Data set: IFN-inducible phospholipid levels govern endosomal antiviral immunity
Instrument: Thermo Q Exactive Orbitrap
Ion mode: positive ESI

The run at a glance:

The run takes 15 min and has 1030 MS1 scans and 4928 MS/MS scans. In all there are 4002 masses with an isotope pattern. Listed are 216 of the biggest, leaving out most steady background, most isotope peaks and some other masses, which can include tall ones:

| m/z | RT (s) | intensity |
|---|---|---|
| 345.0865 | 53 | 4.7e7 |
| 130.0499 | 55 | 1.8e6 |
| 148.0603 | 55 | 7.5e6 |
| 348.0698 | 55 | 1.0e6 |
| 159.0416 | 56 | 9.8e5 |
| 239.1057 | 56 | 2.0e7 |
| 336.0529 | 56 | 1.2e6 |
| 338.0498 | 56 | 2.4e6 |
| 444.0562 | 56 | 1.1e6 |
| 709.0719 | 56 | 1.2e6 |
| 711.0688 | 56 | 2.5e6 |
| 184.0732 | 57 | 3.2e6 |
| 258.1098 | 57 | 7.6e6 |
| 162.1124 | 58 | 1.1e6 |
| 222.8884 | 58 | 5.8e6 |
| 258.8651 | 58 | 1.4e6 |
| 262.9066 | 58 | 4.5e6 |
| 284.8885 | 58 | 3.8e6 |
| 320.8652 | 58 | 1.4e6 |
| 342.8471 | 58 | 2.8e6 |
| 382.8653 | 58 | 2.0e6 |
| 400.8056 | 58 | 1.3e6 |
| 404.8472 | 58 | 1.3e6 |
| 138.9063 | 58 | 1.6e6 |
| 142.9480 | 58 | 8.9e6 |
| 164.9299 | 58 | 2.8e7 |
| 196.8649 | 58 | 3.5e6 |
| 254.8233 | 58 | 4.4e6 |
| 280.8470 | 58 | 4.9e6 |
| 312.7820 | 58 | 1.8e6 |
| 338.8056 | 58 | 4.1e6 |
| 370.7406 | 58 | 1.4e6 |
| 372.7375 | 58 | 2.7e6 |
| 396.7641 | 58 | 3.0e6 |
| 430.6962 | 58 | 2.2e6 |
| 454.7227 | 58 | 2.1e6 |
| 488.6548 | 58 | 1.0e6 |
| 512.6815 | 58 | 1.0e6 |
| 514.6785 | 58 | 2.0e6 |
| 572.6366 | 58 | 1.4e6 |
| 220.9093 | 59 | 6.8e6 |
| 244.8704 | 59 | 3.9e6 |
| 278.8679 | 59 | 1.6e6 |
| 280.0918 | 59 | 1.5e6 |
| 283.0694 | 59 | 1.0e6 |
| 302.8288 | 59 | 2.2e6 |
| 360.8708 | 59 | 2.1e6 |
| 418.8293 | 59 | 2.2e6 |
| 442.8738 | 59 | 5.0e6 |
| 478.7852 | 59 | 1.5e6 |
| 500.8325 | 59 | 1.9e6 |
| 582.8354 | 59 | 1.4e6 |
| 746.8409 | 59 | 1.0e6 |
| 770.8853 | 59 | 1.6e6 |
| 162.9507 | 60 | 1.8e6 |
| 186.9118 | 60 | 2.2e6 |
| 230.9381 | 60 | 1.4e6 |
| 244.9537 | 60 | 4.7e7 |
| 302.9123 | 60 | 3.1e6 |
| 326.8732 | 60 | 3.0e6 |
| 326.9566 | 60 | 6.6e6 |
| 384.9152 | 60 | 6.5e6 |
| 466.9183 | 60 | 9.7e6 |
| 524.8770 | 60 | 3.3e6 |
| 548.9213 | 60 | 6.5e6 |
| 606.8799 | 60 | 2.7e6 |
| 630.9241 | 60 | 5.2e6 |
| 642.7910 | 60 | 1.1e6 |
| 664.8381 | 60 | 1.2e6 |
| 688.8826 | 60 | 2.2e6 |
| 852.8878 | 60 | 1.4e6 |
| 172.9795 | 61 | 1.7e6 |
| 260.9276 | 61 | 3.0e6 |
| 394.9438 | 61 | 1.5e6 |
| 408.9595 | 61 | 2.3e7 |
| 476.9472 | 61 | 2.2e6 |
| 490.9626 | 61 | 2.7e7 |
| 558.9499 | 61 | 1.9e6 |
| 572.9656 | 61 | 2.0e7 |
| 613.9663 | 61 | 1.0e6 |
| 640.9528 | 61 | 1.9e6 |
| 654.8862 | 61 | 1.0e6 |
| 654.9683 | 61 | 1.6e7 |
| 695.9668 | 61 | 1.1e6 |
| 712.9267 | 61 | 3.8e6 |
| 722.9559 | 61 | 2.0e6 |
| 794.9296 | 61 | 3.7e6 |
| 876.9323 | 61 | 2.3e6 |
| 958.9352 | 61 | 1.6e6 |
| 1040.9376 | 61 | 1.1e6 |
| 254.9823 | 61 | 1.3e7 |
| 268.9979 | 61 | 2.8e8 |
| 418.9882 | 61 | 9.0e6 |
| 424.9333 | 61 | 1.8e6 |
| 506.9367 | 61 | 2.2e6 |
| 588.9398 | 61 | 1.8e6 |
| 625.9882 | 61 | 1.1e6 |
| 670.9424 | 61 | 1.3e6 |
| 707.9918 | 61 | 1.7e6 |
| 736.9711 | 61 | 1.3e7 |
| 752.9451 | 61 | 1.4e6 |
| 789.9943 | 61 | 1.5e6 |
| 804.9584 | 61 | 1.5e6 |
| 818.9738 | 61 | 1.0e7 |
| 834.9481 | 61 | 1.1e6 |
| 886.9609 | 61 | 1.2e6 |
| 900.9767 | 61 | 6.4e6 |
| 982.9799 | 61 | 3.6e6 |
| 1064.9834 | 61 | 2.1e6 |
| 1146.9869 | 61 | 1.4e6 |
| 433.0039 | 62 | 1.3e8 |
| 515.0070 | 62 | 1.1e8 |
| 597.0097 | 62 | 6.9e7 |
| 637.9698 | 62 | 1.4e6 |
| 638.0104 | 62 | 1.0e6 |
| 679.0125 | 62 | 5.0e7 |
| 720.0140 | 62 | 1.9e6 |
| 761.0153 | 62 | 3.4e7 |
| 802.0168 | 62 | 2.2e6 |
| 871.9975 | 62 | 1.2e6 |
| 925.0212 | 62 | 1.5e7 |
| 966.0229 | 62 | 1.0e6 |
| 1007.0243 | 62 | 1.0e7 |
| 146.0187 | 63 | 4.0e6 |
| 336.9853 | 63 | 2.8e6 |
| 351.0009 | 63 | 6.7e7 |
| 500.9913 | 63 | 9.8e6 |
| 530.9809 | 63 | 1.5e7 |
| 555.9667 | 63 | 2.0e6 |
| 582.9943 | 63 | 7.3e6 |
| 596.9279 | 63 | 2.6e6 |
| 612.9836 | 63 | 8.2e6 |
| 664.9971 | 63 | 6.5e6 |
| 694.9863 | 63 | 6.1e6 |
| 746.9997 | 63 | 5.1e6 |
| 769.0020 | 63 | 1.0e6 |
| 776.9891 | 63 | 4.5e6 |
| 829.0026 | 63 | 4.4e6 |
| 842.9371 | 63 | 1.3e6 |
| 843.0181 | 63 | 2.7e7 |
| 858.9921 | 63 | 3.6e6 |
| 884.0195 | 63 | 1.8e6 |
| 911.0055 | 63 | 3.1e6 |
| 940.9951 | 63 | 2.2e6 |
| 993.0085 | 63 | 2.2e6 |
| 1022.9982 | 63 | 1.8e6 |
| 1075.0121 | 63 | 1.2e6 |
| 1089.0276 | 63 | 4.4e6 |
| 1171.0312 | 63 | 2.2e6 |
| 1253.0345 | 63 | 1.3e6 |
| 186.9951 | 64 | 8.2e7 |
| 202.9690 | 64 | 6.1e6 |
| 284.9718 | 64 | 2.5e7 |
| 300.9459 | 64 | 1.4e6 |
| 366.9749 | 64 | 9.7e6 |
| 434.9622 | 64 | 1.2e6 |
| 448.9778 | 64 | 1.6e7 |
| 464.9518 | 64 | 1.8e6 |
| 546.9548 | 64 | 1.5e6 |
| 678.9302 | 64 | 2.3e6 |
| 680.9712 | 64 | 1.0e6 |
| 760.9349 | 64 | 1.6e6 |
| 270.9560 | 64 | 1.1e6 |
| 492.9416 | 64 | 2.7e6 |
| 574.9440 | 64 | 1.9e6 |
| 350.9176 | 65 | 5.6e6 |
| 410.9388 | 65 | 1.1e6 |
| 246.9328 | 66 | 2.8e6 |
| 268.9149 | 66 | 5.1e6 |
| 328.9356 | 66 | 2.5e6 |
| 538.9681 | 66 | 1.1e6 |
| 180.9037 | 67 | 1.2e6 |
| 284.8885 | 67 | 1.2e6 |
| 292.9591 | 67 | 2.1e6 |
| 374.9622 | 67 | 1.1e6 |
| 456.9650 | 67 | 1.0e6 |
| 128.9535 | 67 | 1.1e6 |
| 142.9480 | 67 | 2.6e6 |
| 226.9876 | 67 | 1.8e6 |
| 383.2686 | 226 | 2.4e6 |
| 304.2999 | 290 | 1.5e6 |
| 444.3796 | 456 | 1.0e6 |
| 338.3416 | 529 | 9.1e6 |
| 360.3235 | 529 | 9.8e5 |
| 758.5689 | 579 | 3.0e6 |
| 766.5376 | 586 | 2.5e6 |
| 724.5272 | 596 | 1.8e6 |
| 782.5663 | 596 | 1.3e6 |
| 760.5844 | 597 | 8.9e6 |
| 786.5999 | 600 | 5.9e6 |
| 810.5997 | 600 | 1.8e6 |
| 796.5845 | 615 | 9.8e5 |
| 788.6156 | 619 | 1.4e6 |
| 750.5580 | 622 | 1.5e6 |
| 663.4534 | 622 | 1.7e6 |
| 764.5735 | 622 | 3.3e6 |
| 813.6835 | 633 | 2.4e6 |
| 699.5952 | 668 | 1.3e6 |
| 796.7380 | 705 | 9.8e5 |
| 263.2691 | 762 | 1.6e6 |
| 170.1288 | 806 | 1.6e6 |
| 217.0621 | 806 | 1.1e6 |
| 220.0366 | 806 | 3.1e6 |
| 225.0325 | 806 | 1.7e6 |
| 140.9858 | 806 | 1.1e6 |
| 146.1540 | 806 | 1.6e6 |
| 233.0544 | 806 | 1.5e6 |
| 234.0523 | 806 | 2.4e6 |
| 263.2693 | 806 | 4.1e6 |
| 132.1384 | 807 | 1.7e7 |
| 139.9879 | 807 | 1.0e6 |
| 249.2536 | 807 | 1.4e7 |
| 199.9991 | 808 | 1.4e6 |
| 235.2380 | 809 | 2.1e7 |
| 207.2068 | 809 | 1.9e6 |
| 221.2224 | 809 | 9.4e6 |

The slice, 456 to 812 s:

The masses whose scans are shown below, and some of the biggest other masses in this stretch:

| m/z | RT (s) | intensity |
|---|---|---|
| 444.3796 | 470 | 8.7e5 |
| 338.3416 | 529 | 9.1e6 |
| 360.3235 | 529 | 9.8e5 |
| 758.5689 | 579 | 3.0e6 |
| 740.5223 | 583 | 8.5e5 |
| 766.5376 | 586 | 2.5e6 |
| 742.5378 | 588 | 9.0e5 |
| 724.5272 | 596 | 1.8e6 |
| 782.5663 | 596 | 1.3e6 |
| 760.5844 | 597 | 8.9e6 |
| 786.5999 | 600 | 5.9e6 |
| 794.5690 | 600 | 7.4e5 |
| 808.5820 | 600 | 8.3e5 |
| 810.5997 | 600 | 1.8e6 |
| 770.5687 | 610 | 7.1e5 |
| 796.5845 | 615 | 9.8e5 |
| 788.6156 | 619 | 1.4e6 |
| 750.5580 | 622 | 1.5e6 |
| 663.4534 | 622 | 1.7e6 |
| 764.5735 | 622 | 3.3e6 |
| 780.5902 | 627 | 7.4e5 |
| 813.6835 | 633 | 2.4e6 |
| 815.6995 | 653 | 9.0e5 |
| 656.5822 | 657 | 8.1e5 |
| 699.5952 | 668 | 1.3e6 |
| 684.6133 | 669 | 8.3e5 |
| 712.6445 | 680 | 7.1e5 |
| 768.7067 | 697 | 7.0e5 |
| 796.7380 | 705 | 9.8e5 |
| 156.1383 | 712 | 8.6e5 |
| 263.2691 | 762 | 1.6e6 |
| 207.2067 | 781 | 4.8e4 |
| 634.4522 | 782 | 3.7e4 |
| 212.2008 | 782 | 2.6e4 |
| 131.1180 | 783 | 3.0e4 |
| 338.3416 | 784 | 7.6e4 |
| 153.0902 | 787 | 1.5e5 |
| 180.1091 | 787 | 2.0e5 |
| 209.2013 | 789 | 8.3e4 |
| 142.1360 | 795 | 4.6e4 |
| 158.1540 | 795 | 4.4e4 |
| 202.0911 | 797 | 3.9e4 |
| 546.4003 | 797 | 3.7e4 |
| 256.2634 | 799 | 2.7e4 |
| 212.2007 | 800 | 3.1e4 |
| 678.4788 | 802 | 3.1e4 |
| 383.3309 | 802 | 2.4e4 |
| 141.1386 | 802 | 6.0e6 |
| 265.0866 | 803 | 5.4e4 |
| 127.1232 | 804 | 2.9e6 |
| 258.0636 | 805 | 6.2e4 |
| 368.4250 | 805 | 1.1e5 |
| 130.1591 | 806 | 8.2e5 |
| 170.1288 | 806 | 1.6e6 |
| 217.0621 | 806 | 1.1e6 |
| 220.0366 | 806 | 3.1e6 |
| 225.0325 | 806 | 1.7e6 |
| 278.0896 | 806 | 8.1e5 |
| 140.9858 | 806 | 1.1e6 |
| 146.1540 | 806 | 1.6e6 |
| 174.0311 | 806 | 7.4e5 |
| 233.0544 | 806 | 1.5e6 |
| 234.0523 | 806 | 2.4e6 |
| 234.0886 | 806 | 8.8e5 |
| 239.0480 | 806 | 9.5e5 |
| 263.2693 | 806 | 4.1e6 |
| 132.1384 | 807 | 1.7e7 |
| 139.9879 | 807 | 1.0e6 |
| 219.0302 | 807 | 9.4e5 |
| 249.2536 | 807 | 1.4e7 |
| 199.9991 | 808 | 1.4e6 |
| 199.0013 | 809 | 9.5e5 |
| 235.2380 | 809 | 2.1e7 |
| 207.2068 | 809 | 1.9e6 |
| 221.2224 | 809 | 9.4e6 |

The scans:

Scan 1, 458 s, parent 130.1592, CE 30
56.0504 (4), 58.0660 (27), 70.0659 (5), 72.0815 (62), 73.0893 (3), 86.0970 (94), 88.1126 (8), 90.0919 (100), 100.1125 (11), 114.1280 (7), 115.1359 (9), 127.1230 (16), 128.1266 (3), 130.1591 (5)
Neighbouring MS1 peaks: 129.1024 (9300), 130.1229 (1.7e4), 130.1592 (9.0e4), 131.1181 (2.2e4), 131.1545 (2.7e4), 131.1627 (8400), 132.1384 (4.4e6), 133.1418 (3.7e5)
Composition C8H20N+; not identified further. Likely class: Organonitrogen compounds.
Fragment ions:
  130.1591 C8H20N+ precursor
  114.1280 C7H16N+ (loss of CH4)
  100.1125 C6H14N+ (loss of C2H6)
  88.1126 C5H14N+ (loss of C3H6)
  86.0970 C5H12N+ (loss of C3H8)
  72.0815 C4H10N+ (loss of C4H10)
  58.0660 C3H8N+ (loss of C5H12)
Structure candidates for C8H20N [M]+, most likely first:
  diethyl-methyl-propylazanium, CCC[N+](C)(CC)CC: 6%
  Tetraethylammonium, CC[N+](CC)(CC)CC: 4%
  other: 90%

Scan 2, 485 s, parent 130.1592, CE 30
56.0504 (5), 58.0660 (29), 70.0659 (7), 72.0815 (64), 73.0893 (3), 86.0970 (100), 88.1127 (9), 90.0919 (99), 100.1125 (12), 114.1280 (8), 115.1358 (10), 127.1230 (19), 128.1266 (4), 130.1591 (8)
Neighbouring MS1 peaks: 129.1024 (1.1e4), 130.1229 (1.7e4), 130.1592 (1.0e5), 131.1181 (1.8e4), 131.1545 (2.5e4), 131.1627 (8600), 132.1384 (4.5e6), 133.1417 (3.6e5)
Composition C8H20N+; not identified further. Likely class: Organonitrogen compounds.
Fragment ions:
  130.1591 C8H20N+ precursor
  114.1280 C7H16N+ (loss of CH4)
  100.1125 C6H14N+ (loss of C2H6)
  88.1127 C5H14N+ (loss of C3H6)
  86.0970 C5H12N+ (loss of C3H8)
  72.0815 C4H10N+ (loss of C4H10)
  58.0660 C3H8N+ (loss of C5H12)
Structure candidates for C8H20N [M]+, most likely first:
  diethyl-methyl-propylazanium, CCC[N+](C)(CC)CC: 6%
  Tetraethylammonium, CC[N+](CC)(CC)CC: 4%
  other: 90%

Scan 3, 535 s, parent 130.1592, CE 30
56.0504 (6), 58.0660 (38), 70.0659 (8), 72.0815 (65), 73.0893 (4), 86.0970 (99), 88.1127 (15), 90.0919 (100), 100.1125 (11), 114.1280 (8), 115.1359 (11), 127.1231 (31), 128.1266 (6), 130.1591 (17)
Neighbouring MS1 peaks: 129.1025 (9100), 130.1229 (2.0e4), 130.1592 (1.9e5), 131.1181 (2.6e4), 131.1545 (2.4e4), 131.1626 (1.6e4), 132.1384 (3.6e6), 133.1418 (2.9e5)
Composition C8H20N+; not identified further. Likely class: Organonitrogen compounds.
Fragment ions:
  130.1591 C8H20N+ precursor
  114.1280 C7H16N+ (loss of CH4)
  100.1125 C6H14N+ (loss of C2H6)
  88.1127 C5H14N+ (loss of C3H6)
  86.0970 C5H12N+ (loss of C3H8)
  72.0815 C4H10N+ (loss of C4H10)
  58.0660 C3H8N+ (loss of C5H12)
Structure candidates for C8H20N [M]+, most likely first:
  diethyl-methyl-propylazanium, CCC[N+](C)(CC)CC: 6%
  Tetraethylammonium, CC[N+](CC)(CC)CC: 4%
  other: 90%

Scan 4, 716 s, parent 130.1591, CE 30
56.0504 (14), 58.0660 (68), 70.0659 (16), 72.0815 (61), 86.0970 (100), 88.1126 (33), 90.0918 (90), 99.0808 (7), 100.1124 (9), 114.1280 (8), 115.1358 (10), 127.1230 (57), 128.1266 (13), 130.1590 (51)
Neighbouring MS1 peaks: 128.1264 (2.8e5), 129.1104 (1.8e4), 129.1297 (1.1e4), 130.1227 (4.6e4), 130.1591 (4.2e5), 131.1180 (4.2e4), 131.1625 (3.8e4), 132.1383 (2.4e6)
Composition C8H20N+; not identified further. Likely class: Organonitrogen compounds.
Fragment ions:
  130.1590 C8H20N+ precursor
  114.1280 C7H16N+ (loss of CH4)
  100.1124 C6H14N+ (loss of C2H6)
  88.1126 C5H14N+ (loss of C3H6)
  86.0970 C5H12N+ (loss of C3H8)
  72.0815 C4H10N+ (loss of C4H10)
  58.0660 C3H8N+ (loss of C5H12)
Structure candidates for C8H20N [M]+, most likely first:
  diethyl-methyl-propylazanium, CCC[N+](C)(CC)CC: 6%
  Tetraethylammonium, CC[N+](CC)(CC)CC: 4%
  other: 90%

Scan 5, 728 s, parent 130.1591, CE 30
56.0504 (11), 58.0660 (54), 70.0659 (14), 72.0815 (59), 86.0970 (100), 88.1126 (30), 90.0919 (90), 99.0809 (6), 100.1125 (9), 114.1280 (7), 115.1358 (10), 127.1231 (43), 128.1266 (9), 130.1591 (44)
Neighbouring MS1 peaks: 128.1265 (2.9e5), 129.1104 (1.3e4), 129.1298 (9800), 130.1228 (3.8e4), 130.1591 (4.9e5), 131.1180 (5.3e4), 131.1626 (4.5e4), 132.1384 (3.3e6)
Composition C8H20N+; not identified further. Likely class: Organonitrogen compounds.
Fragment ions:
  130.1591 C8H20N+ precursor
  114.1280 C7H16N+ (loss of CH4)
  100.1125 C6H14N+ (loss of C2H6)
  88.1126 C5H14N+ (loss of C3H6)
  86.0970 C5H12N+ (loss of C3H8)
  72.0815 C4H10N+ (loss of C4H10)
  58.0660 C3H8N+ (loss of C5H12)
Structure candidates for C8H20N [M]+, most likely first:
  diethyl-methyl-propylazanium, CCC[N+](C)(CC)CC: 6%
  Tetraethylammonium, CC[N+](CC)(CC)CC: 4%
  other: 90%

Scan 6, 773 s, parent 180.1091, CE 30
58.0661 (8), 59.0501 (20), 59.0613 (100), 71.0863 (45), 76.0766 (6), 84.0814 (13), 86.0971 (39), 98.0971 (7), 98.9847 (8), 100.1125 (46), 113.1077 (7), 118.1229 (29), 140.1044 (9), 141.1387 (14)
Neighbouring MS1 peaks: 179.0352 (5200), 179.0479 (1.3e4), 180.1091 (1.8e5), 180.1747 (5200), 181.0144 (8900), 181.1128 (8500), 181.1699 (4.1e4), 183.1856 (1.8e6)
By mass alone: 113.1077 C6H13N2+.

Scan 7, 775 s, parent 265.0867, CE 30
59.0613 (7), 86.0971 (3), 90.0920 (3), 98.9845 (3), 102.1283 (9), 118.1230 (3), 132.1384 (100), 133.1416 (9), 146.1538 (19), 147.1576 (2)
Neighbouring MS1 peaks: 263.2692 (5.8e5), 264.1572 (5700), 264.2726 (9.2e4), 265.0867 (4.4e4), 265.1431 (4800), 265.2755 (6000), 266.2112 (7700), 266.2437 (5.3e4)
By mass alone: 102.1283 C6H16N+.

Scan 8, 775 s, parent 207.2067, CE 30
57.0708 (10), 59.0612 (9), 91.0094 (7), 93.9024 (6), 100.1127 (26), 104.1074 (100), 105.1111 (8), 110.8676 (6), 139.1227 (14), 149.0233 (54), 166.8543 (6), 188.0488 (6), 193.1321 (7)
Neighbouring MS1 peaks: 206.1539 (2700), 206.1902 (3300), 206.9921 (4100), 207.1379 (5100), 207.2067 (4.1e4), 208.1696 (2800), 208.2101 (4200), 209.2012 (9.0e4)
Possibly a dimer of the ion at 104.1074. By mass alone: 104.1074 C5H14NO+. Possible markers: 104.1074 (choline).

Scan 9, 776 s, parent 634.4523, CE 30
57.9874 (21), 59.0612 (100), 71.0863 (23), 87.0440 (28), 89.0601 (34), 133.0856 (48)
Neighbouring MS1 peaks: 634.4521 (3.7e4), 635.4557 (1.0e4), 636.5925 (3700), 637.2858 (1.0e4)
Best ion formula, uncertain: C33H64NO10+.
Fragment ions:
  133.0856 C6H13O3+
  89.0601 C4H9O2+
  87.0440 C4H7O2+
  71.0863 C5H11+

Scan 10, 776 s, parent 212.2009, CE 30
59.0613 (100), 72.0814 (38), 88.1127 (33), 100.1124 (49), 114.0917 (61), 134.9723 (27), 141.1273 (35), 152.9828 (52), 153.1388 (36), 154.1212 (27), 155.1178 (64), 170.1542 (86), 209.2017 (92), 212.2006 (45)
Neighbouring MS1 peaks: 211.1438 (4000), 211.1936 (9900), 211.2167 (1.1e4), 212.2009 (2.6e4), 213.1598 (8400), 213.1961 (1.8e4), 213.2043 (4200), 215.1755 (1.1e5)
Ion C13H26NO+, likely [M+H]+ of C13H25NO; structure open. Some main peaks are unassigned, so the spectrum may be mixed.

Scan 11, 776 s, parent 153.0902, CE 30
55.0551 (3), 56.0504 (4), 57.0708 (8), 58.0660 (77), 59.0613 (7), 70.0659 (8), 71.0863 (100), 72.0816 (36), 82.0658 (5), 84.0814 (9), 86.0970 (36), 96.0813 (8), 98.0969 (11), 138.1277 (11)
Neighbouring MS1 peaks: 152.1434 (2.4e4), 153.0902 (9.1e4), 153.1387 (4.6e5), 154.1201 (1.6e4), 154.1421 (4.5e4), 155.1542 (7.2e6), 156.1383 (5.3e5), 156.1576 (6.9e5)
By mass alone: 96.0813 C6H10N+, 84.0814 C5H10N+, 82.0658 C5H8N+, 72.0816 C4H10N+, 71.0863 C5H11+. The spectrum may be mixed.

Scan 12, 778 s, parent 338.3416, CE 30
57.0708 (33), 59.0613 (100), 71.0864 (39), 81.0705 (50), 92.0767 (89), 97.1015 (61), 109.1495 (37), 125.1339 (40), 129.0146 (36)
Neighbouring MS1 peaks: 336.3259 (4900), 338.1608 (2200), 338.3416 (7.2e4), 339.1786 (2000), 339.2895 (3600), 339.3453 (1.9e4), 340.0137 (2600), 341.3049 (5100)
Composition C22H44NO+; not identified further. A better scan would help confirm this. Some main peaks are unassigned, so the spectrum may be mixed.

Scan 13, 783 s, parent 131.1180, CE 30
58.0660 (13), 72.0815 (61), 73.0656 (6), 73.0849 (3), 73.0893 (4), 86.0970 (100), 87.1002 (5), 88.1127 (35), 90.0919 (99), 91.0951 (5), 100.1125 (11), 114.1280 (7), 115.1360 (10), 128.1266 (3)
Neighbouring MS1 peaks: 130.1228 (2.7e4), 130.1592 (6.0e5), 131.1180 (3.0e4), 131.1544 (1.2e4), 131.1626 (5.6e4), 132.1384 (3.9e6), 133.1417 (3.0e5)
Composition C6H15N2O+; not identified further. Likely class: Organonitrogen compounds.
Fragment ions:
  90.0919 C4H12NO+ (loss of C2H3N)
  88.1127 C5H14N+ (loss of HNCO)
  86.0970 C5H12N+ (loss of CH3NO)
  73.0656 C4H9O+ (loss of C2H6N2)
  72.0815 C4H10N+ (loss of C2H5NO)
  58.0660 C3H8N+ (loss of C3H7NO)

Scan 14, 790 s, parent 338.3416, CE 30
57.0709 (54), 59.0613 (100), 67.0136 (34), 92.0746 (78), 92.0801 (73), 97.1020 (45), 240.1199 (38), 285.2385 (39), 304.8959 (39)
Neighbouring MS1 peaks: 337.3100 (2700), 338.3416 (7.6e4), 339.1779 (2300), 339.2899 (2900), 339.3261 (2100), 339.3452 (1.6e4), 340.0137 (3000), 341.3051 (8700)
Best ion formula, uncertain: C22H44NO+. Some main peaks are unassigned, so the spectrum may be mixed.

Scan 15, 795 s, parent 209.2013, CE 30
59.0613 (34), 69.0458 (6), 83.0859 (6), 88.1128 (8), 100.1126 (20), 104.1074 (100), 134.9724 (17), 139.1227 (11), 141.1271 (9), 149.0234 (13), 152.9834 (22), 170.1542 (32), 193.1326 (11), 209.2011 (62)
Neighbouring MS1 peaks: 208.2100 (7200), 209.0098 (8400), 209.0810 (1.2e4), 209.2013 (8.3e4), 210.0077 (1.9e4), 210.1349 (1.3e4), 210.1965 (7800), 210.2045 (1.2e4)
Best ion formula, uncertain: C13H25N2+. The call may need more than this one scan. Some main peaks are unassigned, so the spectrum may be mixed.

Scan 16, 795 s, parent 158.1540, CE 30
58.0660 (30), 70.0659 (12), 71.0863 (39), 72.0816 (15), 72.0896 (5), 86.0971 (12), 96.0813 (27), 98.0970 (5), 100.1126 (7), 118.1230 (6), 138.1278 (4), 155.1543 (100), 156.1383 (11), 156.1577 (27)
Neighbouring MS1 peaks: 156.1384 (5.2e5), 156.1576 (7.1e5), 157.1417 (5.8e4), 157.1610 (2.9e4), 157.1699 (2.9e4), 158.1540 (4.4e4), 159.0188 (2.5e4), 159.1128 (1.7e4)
Ion C9H20NO+, likely [M+H]+ of C9H19NO; structure open.

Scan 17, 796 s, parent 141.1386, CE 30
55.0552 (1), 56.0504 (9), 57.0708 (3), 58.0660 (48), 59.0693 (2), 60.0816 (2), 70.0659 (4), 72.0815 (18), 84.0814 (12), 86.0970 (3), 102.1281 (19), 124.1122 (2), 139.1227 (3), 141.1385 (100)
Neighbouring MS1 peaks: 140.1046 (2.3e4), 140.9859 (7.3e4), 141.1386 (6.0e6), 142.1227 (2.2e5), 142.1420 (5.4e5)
Ion C8H17N2+, likely [M+H]+ of C8H16N2; structure open.
Fragment ions:
  141.1385 C8H17N2+ precursor
  102.1281 C6H16N+ (loss of C2HN)
  86.0970 C5H12N+ (loss of C3H5N)
  84.0814 C5H10N+ (loss of C3H7N)
  72.0815 C4H10N+ (loss of C4H7N)
  70.0659 C4H8N+ (loss of C4H9N)
  60.0816 C3H10N+ (loss of C5H7N)
  58.0660 C3H8N+ (loss of C5H9N)
  57.0708 C4H9+ (loss of C4H8N2)
  56.0504 C3H6N+ (loss of C5H11N)

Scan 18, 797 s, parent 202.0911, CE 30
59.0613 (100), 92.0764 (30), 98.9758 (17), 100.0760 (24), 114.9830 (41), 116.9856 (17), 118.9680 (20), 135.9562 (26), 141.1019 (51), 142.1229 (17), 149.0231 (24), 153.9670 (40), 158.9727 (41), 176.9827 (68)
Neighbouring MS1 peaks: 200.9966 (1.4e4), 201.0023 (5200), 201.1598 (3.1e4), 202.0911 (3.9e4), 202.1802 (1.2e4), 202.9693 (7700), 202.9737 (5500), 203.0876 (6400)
By mass alone: 142.1229 C8H16NO+, 100.0760 C5H10NO+.

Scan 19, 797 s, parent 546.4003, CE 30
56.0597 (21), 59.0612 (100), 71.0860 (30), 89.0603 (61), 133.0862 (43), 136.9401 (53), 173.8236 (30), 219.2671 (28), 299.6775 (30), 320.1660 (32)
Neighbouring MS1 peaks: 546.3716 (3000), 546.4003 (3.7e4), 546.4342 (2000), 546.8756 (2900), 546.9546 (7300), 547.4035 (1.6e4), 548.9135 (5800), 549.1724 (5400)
Best ion formula, uncertain: C29H56NO8+. The call may need more than this one scan. Some main peaks are unassigned, so the spectrum may be mixed.

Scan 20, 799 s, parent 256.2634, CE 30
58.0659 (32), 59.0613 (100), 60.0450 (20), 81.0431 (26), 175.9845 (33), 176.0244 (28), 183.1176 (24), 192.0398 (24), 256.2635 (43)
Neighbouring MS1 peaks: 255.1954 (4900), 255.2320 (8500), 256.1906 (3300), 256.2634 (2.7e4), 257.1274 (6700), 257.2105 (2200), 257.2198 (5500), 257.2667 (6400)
By mass alone: 60.0450 C2H6NO+, 58.0659 C3H8N+.

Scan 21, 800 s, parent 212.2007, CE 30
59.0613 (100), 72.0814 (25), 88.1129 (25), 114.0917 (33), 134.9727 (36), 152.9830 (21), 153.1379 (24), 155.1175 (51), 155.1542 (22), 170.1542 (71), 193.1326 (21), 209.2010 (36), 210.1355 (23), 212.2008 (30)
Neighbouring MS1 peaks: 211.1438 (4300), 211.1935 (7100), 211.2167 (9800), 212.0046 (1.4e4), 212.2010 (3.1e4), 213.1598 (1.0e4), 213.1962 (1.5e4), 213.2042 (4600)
Ion C13H26NO+, likely [M+H]+ of C13H25NO; structure open. Some main peaks are unassigned, so the spectrum may be mixed.

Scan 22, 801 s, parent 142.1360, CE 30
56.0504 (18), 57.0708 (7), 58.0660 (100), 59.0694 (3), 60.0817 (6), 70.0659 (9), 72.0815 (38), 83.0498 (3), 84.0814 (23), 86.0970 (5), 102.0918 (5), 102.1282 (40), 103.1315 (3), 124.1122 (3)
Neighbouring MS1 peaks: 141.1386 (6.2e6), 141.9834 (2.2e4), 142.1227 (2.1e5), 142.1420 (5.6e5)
By mass alone: 86.0970 C5H12N+, 84.0814 C5H10N+, 72.0815 C4H10N+, 70.0659 C4H8N+. Possible markers: 84.0814 (lysine or pipecolate immonium). The spectrum may be mixed.

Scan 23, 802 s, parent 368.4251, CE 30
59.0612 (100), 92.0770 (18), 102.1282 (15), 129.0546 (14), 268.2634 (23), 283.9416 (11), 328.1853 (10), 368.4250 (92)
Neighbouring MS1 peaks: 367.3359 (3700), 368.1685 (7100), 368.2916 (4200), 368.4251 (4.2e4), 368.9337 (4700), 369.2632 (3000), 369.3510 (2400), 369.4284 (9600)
By mass alone: 102.1282 C6H16N+, 59.0612 C2H7N2+.

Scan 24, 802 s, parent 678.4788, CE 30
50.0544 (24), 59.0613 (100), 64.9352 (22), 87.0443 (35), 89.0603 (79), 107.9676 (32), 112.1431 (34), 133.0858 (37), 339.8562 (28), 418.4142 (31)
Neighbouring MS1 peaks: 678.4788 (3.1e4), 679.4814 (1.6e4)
Best ion formula, uncertain: C35H68NO11+.

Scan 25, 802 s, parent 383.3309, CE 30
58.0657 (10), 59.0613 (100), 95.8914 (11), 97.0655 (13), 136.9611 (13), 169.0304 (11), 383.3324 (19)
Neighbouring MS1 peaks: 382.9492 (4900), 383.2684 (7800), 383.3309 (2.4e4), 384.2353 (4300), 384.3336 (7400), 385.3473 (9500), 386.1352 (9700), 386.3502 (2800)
By mass alone: 97.0655 C6H9O+, 58.0657 C3H8N+.

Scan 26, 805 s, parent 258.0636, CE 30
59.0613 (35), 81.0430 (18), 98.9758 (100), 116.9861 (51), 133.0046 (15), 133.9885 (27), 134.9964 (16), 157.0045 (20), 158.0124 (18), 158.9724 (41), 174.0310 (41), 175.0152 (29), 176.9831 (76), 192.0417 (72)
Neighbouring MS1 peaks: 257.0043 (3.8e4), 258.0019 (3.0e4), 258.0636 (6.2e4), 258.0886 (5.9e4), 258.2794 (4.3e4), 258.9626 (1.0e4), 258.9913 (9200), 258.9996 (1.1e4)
Likely calcium adduct ion: CaC7H14N4O4+. The spectrum may be mixed.

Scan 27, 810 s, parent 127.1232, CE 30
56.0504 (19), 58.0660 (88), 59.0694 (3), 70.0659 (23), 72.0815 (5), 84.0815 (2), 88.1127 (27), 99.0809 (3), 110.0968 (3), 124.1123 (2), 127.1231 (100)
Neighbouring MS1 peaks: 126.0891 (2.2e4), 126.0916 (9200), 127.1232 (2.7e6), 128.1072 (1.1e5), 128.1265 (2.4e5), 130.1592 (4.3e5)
Ion C7H15N2+, likely [M+H]+ of C7H14N2; structure open.
Fragment ions:
  127.1231 C7H15N2+ precursor
  88.1127 C5H14N+ (loss of C2HN)
  72.0815 C4H10N+ (loss of C3H5N)
  70.0659 C4H8N+ (loss of C3H7N)
  58.0660 C3H8N+ (loss of C4H7N)
  56.0504 C3H6N+ (loss of C4H9N)

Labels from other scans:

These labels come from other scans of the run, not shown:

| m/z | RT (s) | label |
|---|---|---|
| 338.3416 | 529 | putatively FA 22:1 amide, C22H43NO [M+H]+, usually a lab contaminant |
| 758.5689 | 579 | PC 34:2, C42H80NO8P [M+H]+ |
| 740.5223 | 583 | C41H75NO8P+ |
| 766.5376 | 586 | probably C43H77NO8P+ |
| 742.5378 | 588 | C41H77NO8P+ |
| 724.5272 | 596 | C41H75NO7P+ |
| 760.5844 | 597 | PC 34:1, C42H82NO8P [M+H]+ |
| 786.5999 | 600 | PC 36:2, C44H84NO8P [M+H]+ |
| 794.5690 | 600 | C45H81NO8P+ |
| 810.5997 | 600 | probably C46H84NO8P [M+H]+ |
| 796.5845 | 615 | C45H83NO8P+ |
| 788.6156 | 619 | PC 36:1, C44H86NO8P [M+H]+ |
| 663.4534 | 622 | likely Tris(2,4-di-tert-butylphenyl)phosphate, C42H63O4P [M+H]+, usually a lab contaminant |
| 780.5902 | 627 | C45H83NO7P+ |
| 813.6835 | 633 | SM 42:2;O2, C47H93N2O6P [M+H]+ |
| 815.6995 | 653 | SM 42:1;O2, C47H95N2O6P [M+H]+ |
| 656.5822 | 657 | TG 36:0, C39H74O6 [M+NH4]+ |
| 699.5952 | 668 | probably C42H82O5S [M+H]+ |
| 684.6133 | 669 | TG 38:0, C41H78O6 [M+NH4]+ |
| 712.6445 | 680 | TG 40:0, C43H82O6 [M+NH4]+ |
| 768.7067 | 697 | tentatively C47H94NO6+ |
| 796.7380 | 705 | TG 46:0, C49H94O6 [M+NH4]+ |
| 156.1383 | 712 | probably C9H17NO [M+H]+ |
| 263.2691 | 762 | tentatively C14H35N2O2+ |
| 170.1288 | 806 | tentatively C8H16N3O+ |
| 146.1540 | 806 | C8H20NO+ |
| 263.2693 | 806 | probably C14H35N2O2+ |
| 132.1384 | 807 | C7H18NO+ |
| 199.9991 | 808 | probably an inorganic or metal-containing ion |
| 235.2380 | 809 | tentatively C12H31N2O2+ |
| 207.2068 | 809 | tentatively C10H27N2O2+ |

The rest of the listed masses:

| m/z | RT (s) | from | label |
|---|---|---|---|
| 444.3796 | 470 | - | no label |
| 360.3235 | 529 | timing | probably [M+Na]+ of the molecule that gives 338.3416 (putatively FA 22:1 amide), usually a lab contaminant |
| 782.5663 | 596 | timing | probably [M+Na]+ of the molecule that gives 760.5844 (PC 34:1) |
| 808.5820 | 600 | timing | probably [M+Na]+ of the molecule that gives 786.5999 (PC 36:2) |
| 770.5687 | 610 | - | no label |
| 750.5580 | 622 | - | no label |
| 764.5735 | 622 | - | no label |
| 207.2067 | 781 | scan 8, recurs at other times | no label (perhaps background, or a peak's tail) |
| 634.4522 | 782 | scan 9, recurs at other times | tentatively C33H64NO10+ (perhaps background, or a peak's tail) |
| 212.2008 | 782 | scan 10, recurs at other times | probably C13H25NO [M+H]+ (the spectrum may be mixed) (perhaps background, or a peak's tail) |
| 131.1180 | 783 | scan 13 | C6H15N2O+ |
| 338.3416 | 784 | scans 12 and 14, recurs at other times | probably C22H44NO+ (the spectrum may be mixed) (perhaps background, or a peak's tail) |
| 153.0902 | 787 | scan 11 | no label |
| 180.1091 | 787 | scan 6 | no label |
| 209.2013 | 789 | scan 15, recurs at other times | tentatively C13H25N2+ (the spectrum may be mixed) (perhaps background, or a peak's tail) |
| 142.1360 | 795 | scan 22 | no label |
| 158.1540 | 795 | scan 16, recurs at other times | probably C9H19NO [M+H]+ (perhaps background, or a peak's tail) |
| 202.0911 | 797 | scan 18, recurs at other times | no label (perhaps background, or a peak's tail) |
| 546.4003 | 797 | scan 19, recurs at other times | tentatively C29H56NO8+ (the spectrum may be mixed) (perhaps background, or a peak's tail) |
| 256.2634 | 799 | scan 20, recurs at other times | no label (perhaps background, or a peak's tail) |
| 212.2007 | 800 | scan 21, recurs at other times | probably C13H25NO [M+H]+ (the spectrum may be mixed) (perhaps background, or a peak's tail) |
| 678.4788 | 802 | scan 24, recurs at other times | tentatively C35H68NO11+ (perhaps background, or a peak's tail) |
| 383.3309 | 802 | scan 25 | no label |
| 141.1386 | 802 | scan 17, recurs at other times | probably C8H16N2 [M+H]+ (perhaps background, or a peak's tail) |
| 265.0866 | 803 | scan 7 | no label |
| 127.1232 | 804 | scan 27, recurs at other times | probably C7H14N2 [M+H]+ (perhaps background, or a peak's tail) |
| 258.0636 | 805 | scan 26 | probably a calcium adduct ion |
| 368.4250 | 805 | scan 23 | no label |
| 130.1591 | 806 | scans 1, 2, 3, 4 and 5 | C8H20N+ |
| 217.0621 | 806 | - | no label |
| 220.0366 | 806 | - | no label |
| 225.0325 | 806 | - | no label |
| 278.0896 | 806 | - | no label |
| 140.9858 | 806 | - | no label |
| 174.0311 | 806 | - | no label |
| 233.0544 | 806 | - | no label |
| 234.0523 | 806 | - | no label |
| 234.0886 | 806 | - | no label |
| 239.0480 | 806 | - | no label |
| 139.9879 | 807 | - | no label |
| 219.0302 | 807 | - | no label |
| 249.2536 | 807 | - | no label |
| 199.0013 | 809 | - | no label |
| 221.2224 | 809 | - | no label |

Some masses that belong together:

- At 529 s, 2 masses probably come from one molecule, putatively FA 22:1 amide (C22H43NO), usually a lab contaminant: 338.3416 [M+H]+ and 360.3235 [M+Na]+.
- At 597 s, 2 masses probably come from one molecule, PC 34:1 (C42H82NO8P): 760.5844 [M+H]+ and 782.5663 [M+Na]+.
- At 600 s, 2 masses probably come from one molecule, PC 36:2 (C44H84NO8P): 786.5999 [M+H]+ and 808.5820 [M+Na]+.